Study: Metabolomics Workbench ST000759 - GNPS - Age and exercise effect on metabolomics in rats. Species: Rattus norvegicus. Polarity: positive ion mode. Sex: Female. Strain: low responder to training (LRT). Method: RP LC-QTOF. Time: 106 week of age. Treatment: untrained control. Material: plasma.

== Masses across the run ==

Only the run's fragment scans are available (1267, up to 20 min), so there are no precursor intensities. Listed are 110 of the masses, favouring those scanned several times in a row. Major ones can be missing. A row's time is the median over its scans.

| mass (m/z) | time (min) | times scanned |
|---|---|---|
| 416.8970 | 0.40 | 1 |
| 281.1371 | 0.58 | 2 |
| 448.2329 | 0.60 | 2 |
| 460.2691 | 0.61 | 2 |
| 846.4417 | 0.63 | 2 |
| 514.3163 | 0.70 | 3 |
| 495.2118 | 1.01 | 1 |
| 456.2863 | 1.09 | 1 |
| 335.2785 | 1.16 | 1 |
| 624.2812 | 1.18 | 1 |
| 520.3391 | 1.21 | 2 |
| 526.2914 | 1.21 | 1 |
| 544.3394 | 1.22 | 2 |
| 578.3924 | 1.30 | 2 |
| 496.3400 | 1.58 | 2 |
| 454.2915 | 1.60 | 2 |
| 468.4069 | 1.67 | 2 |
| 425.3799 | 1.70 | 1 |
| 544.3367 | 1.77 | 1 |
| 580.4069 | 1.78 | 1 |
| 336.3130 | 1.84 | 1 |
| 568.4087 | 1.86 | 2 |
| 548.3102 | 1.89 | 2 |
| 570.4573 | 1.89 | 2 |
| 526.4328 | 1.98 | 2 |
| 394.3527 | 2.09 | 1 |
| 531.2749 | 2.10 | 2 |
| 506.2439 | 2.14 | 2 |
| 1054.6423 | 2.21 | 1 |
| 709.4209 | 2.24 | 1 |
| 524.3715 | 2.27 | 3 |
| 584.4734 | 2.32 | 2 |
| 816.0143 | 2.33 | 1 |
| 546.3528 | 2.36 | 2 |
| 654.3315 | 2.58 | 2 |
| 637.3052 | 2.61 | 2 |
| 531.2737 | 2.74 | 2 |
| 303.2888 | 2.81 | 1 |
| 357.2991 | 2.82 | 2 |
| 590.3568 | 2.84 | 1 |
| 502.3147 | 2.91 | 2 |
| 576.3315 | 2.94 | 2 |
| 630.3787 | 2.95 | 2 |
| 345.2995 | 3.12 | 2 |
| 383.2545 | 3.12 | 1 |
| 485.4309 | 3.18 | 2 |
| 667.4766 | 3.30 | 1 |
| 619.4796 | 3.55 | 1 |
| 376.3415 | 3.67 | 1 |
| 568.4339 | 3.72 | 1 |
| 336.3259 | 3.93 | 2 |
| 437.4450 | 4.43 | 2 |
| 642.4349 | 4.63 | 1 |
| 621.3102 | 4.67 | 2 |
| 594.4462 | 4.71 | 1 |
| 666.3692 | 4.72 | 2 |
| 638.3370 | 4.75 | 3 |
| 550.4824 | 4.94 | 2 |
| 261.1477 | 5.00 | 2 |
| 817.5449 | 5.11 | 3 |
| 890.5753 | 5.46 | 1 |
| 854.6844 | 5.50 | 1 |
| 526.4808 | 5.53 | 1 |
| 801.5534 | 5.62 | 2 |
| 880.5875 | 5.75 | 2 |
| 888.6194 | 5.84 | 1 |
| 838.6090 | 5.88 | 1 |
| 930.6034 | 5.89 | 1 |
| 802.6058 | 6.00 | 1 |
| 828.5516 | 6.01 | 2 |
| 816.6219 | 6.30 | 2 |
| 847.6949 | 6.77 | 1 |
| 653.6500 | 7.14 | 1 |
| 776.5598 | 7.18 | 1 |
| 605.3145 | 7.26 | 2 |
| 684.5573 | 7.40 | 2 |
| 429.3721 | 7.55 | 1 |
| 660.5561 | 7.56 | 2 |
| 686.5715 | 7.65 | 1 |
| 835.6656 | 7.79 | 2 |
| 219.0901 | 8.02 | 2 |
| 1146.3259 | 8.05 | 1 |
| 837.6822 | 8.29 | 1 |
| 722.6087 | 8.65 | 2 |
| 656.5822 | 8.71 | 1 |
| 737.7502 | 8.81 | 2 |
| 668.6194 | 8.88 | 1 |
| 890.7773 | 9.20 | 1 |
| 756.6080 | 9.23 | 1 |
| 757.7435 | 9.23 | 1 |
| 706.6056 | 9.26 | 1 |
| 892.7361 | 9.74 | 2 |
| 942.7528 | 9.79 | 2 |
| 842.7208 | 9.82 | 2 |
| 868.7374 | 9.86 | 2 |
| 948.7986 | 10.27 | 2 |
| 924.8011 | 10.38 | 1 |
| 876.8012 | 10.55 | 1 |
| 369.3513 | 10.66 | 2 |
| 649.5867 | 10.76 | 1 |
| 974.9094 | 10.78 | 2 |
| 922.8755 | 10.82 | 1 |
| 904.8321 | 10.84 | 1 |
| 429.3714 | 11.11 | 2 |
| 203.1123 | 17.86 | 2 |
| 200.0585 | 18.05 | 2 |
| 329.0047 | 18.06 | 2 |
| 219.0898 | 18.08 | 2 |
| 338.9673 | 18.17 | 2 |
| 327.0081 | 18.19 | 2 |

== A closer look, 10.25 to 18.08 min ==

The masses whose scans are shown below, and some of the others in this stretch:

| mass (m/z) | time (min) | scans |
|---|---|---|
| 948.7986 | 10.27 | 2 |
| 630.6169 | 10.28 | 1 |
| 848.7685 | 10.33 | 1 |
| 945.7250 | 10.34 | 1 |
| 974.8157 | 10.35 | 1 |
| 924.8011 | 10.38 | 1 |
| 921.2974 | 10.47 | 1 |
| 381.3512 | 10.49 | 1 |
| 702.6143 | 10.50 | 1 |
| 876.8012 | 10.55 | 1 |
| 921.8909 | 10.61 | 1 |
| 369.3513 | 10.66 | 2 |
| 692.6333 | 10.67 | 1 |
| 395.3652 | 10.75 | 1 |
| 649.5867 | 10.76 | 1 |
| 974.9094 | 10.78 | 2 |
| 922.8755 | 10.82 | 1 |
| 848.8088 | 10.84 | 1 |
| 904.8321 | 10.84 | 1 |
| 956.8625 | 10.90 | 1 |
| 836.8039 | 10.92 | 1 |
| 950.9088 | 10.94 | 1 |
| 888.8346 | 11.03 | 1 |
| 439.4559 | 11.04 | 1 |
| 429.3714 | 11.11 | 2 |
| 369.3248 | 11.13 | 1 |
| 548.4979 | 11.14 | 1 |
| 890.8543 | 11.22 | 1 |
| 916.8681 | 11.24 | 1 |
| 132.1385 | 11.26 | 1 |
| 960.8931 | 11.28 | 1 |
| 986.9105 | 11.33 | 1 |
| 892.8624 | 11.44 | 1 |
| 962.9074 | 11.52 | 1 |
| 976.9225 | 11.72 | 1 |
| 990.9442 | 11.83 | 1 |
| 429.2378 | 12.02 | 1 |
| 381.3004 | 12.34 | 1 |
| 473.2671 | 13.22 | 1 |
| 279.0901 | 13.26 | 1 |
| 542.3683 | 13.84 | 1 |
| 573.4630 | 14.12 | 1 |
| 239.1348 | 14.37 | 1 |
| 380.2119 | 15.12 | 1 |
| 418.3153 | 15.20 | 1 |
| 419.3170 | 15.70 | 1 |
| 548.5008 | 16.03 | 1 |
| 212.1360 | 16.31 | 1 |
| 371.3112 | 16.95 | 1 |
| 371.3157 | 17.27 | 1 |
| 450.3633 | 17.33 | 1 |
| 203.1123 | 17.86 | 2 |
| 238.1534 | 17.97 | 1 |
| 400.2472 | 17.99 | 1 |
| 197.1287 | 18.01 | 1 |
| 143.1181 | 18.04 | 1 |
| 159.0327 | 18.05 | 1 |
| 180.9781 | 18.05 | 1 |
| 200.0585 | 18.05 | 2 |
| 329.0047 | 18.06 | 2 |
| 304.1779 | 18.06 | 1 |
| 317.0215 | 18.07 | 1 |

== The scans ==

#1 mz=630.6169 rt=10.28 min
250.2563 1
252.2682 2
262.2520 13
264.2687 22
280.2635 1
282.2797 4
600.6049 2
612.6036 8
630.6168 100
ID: [M+H-H2O]+ of Cer 42:2;O2, C42H81NO3 (rule-based lipid annotation).
Fragment ions: 630.6168: C42H80NO2+ (precursor); 600.6049: C41H78NO+ (CH2O lost); 282.2797: C18H36NO+; 280.2635: C18H34NO+; 264.2687: C18H34N+; 262.2520: C18H32N+; 252.2682: C17H34N+

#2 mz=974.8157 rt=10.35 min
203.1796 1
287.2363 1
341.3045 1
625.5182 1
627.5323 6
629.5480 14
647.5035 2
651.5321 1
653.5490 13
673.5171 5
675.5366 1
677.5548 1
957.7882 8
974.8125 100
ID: Lipid: TG 60:9 (C63H104O6, [M+NH4]+).
Fragment ions: 974.8125: C63H108NO6+ (precursor); 957.7882: C63H105O6+ (NH3 lost); 677.5548: C45H73O4+; 675.5366: C45H71O4+; 673.5171: C45H69O4+; 653.5490: C43H73O4+; 651.5321: C43H71O4+; 647.5035: C43H67O4+; 629.5480: C41H73O4+; 627.5323: C41H71O4+; 625.5182: C41H69O4+; 341.3045: C21H41O3+; 287.2363: C20H31O+; 203.1796: C15H23+

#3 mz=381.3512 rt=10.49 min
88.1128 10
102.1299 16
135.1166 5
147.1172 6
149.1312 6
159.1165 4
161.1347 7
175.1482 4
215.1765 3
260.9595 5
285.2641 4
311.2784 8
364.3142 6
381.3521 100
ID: Best ion formula, uncertain: C28H45+.

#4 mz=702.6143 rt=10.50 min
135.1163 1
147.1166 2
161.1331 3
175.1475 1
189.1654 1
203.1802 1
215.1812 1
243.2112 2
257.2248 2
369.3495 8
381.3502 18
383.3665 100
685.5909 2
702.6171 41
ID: The ion is C48H80NO2+. Likely class: Steroids and steroid derivatives.
Fragment ions: 702.6171: C48H80NO2+ (precursor); 383.3665: C28H47+; 381.3502: C28H45+

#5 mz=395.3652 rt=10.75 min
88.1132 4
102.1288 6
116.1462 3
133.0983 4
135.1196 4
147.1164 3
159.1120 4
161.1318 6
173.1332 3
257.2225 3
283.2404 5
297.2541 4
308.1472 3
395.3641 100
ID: Low-mass fragments fit 173.1332 C13H17+, 161.1318 C12H17+, 147.1164 C11H15+.

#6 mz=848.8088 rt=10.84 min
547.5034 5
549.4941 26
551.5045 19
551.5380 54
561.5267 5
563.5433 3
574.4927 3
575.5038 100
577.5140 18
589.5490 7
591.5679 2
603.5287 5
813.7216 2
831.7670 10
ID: Best ion formula, uncertain: C54H106NO5+. A better scan would help confirm this.

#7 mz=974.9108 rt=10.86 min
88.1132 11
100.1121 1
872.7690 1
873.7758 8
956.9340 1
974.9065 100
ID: Best ion formula, uncertain: C62H120NO6+. A better scan would help confirm this.

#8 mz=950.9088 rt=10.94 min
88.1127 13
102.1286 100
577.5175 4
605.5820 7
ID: Best ion formula, uncertain: C60H120NO6+.

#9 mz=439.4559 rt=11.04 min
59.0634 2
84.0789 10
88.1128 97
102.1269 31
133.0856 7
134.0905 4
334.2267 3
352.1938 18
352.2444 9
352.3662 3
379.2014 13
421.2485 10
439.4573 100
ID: Low-mass fragments fit 102.1269 C6H16N+, 88.1128 C5H14N+.

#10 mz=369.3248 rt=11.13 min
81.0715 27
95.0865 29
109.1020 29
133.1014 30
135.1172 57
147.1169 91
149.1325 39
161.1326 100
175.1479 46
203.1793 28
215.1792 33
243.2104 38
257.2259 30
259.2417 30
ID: Low-mass fragments fit 161.1326 C12H17+, 149.1325 C11H17+, 147.1169 C11H15+, 135.1172 C10H15+, 133.1014 C10H13+, 109.1020 C8H13+, 95.0865 C7H11+. Ranked ion formulas (unconfirmed): C25H41N2+ 0.33.

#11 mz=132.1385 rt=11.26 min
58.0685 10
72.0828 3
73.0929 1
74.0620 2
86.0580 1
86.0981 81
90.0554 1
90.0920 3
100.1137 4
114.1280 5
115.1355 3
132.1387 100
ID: Best ion formula, uncertain: C7H18NO+. A better scan would help confirm this.

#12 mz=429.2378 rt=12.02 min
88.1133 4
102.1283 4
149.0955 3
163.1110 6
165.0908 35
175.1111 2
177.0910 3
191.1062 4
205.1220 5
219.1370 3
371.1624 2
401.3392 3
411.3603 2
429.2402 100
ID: Low-mass fragments fit 102.1283 C6H16N+. Ranked ion formulas (unconfirmed): C24H33N2O5+ 0.29.

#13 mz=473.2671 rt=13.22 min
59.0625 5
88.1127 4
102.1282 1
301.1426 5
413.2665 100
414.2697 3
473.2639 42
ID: Ranked ion formulas (unconfirmed): C23H41N2O6S+ 0.31.

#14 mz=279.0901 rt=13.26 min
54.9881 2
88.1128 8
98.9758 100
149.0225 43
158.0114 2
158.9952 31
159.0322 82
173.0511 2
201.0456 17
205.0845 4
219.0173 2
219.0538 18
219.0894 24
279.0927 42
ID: Likely metal adduct ion.

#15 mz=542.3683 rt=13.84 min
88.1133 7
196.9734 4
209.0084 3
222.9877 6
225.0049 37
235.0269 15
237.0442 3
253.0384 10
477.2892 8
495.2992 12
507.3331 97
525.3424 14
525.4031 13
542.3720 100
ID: Mass differences fit NH3 to 525.3424, H2O + NH3 to 507.3331.

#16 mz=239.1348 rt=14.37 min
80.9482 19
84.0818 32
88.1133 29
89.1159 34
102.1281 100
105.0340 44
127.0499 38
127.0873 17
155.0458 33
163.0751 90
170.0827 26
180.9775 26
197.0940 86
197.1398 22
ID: Low-mass fragments fit 84.0818 C5H10N+. Possible markers: 84.0818 (lysine or pipecolate immonium).

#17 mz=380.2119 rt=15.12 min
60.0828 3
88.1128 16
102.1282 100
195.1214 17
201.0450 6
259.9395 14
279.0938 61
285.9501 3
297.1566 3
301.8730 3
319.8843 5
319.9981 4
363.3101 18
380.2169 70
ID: Low-mass fragments fit 102.1282 C6H16N+, 88.1128 C5H14N+.

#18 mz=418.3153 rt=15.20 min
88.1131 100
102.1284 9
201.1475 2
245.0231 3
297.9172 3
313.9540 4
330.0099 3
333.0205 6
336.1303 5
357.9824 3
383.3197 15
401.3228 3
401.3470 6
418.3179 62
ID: Low-mass fragments fit 102.1284 C6H16N+, 88.1131 C5H14N+.

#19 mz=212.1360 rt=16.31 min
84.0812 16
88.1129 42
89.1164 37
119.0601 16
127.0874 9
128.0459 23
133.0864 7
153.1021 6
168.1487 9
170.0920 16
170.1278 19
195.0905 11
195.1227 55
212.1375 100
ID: Low-mass fragments fit 88.1129 C5H14N+, 84.0812 C5H10N+. Possible markers: 84.0812 (lysine or pipecolate immonium).

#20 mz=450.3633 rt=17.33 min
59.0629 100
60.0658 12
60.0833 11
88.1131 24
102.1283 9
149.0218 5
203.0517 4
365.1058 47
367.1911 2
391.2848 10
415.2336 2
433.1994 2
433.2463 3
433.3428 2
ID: Low-mass fragments fit 102.1283 C6H16N+, 88.1131 C5H14N+.

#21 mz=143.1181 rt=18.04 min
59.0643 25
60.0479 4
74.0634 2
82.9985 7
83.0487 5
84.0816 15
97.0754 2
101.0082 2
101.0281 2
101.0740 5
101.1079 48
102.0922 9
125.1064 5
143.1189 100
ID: Ion C7H15N2O+, likely [M+H]+ of C7H14N2O; structure open.
Fragment ions: 143.1189: C7H15N2O+ (precursor); 102.0922: C5H12NO+ (C2H3N lost); 101.1079: C5H13N2+ (C2H2O lost); 97.0754: C5H9N2+ (C2H6O lost); 84.0816: C5H10N+ (C2H5NO lost); 83.0487: C5H7O+ (C2H8N2 lost)

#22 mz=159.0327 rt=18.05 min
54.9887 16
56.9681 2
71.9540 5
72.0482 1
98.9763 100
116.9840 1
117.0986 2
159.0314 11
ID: Likely inorganic or metal-containing ion.

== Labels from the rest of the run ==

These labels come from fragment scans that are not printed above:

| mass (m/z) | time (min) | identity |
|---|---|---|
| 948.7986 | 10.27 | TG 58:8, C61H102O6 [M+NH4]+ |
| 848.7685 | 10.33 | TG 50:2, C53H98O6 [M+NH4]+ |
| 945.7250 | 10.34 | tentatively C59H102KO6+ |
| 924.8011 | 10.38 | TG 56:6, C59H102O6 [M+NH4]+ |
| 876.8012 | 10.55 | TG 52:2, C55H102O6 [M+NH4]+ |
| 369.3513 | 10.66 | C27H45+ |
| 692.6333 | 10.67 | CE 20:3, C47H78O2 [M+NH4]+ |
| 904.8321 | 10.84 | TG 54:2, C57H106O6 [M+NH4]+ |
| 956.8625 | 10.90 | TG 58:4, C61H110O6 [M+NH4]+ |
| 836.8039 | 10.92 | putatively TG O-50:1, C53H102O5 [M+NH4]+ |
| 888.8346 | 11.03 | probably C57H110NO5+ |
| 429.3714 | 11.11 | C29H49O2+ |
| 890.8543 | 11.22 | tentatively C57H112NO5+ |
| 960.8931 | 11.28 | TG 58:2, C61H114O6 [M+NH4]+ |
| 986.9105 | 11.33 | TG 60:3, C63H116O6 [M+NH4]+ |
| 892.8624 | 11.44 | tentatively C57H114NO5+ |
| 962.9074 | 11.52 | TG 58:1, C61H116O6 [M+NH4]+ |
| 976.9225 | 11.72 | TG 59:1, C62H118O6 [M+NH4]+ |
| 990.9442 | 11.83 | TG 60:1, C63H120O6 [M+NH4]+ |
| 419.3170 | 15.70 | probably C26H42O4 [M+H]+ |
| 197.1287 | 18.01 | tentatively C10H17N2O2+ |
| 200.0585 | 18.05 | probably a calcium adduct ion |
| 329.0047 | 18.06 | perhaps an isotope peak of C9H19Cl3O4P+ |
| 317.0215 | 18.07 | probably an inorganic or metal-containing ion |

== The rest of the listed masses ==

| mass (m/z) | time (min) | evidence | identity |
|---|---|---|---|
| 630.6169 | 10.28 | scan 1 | Cer 42:2;O2, C42H81NO3 [M+H-H2O]+ |
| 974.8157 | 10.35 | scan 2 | TG 60:9, C63H104O6 [M+NH4]+ |
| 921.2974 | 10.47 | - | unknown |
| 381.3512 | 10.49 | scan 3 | tentatively C28H45+ |
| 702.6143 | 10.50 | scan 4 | C48H80NO2+ |
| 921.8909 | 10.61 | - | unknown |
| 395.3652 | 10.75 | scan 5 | unknown |
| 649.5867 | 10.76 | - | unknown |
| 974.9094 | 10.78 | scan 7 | tentatively C62H120NO6+ |
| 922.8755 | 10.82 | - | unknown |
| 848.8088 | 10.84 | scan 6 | tentatively C54H106NO5+ |
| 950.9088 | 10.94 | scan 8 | tentatively C60H120NO6+ |
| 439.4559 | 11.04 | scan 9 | unknown |
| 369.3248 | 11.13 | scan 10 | unknown |
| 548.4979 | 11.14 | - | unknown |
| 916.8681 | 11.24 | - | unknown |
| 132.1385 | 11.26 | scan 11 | tentatively C7H18NO+ |
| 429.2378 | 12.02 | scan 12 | unknown |
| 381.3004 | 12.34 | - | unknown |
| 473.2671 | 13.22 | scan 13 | unknown |
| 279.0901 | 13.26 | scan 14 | probably a metal adduct ion |
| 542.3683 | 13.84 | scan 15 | unknown |
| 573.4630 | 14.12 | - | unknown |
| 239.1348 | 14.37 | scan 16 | unknown |
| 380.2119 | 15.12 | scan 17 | unknown |
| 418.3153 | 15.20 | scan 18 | unknown |
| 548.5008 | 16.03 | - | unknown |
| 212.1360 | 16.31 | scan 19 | unknown |
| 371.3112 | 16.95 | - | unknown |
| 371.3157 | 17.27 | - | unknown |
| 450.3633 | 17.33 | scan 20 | unknown |
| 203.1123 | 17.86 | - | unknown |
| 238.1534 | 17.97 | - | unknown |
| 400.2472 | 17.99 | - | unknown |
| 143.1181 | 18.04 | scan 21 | probably C7H14N2O [M+H]+ |
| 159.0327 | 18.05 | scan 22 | probably an inorganic or metal-containing ion |
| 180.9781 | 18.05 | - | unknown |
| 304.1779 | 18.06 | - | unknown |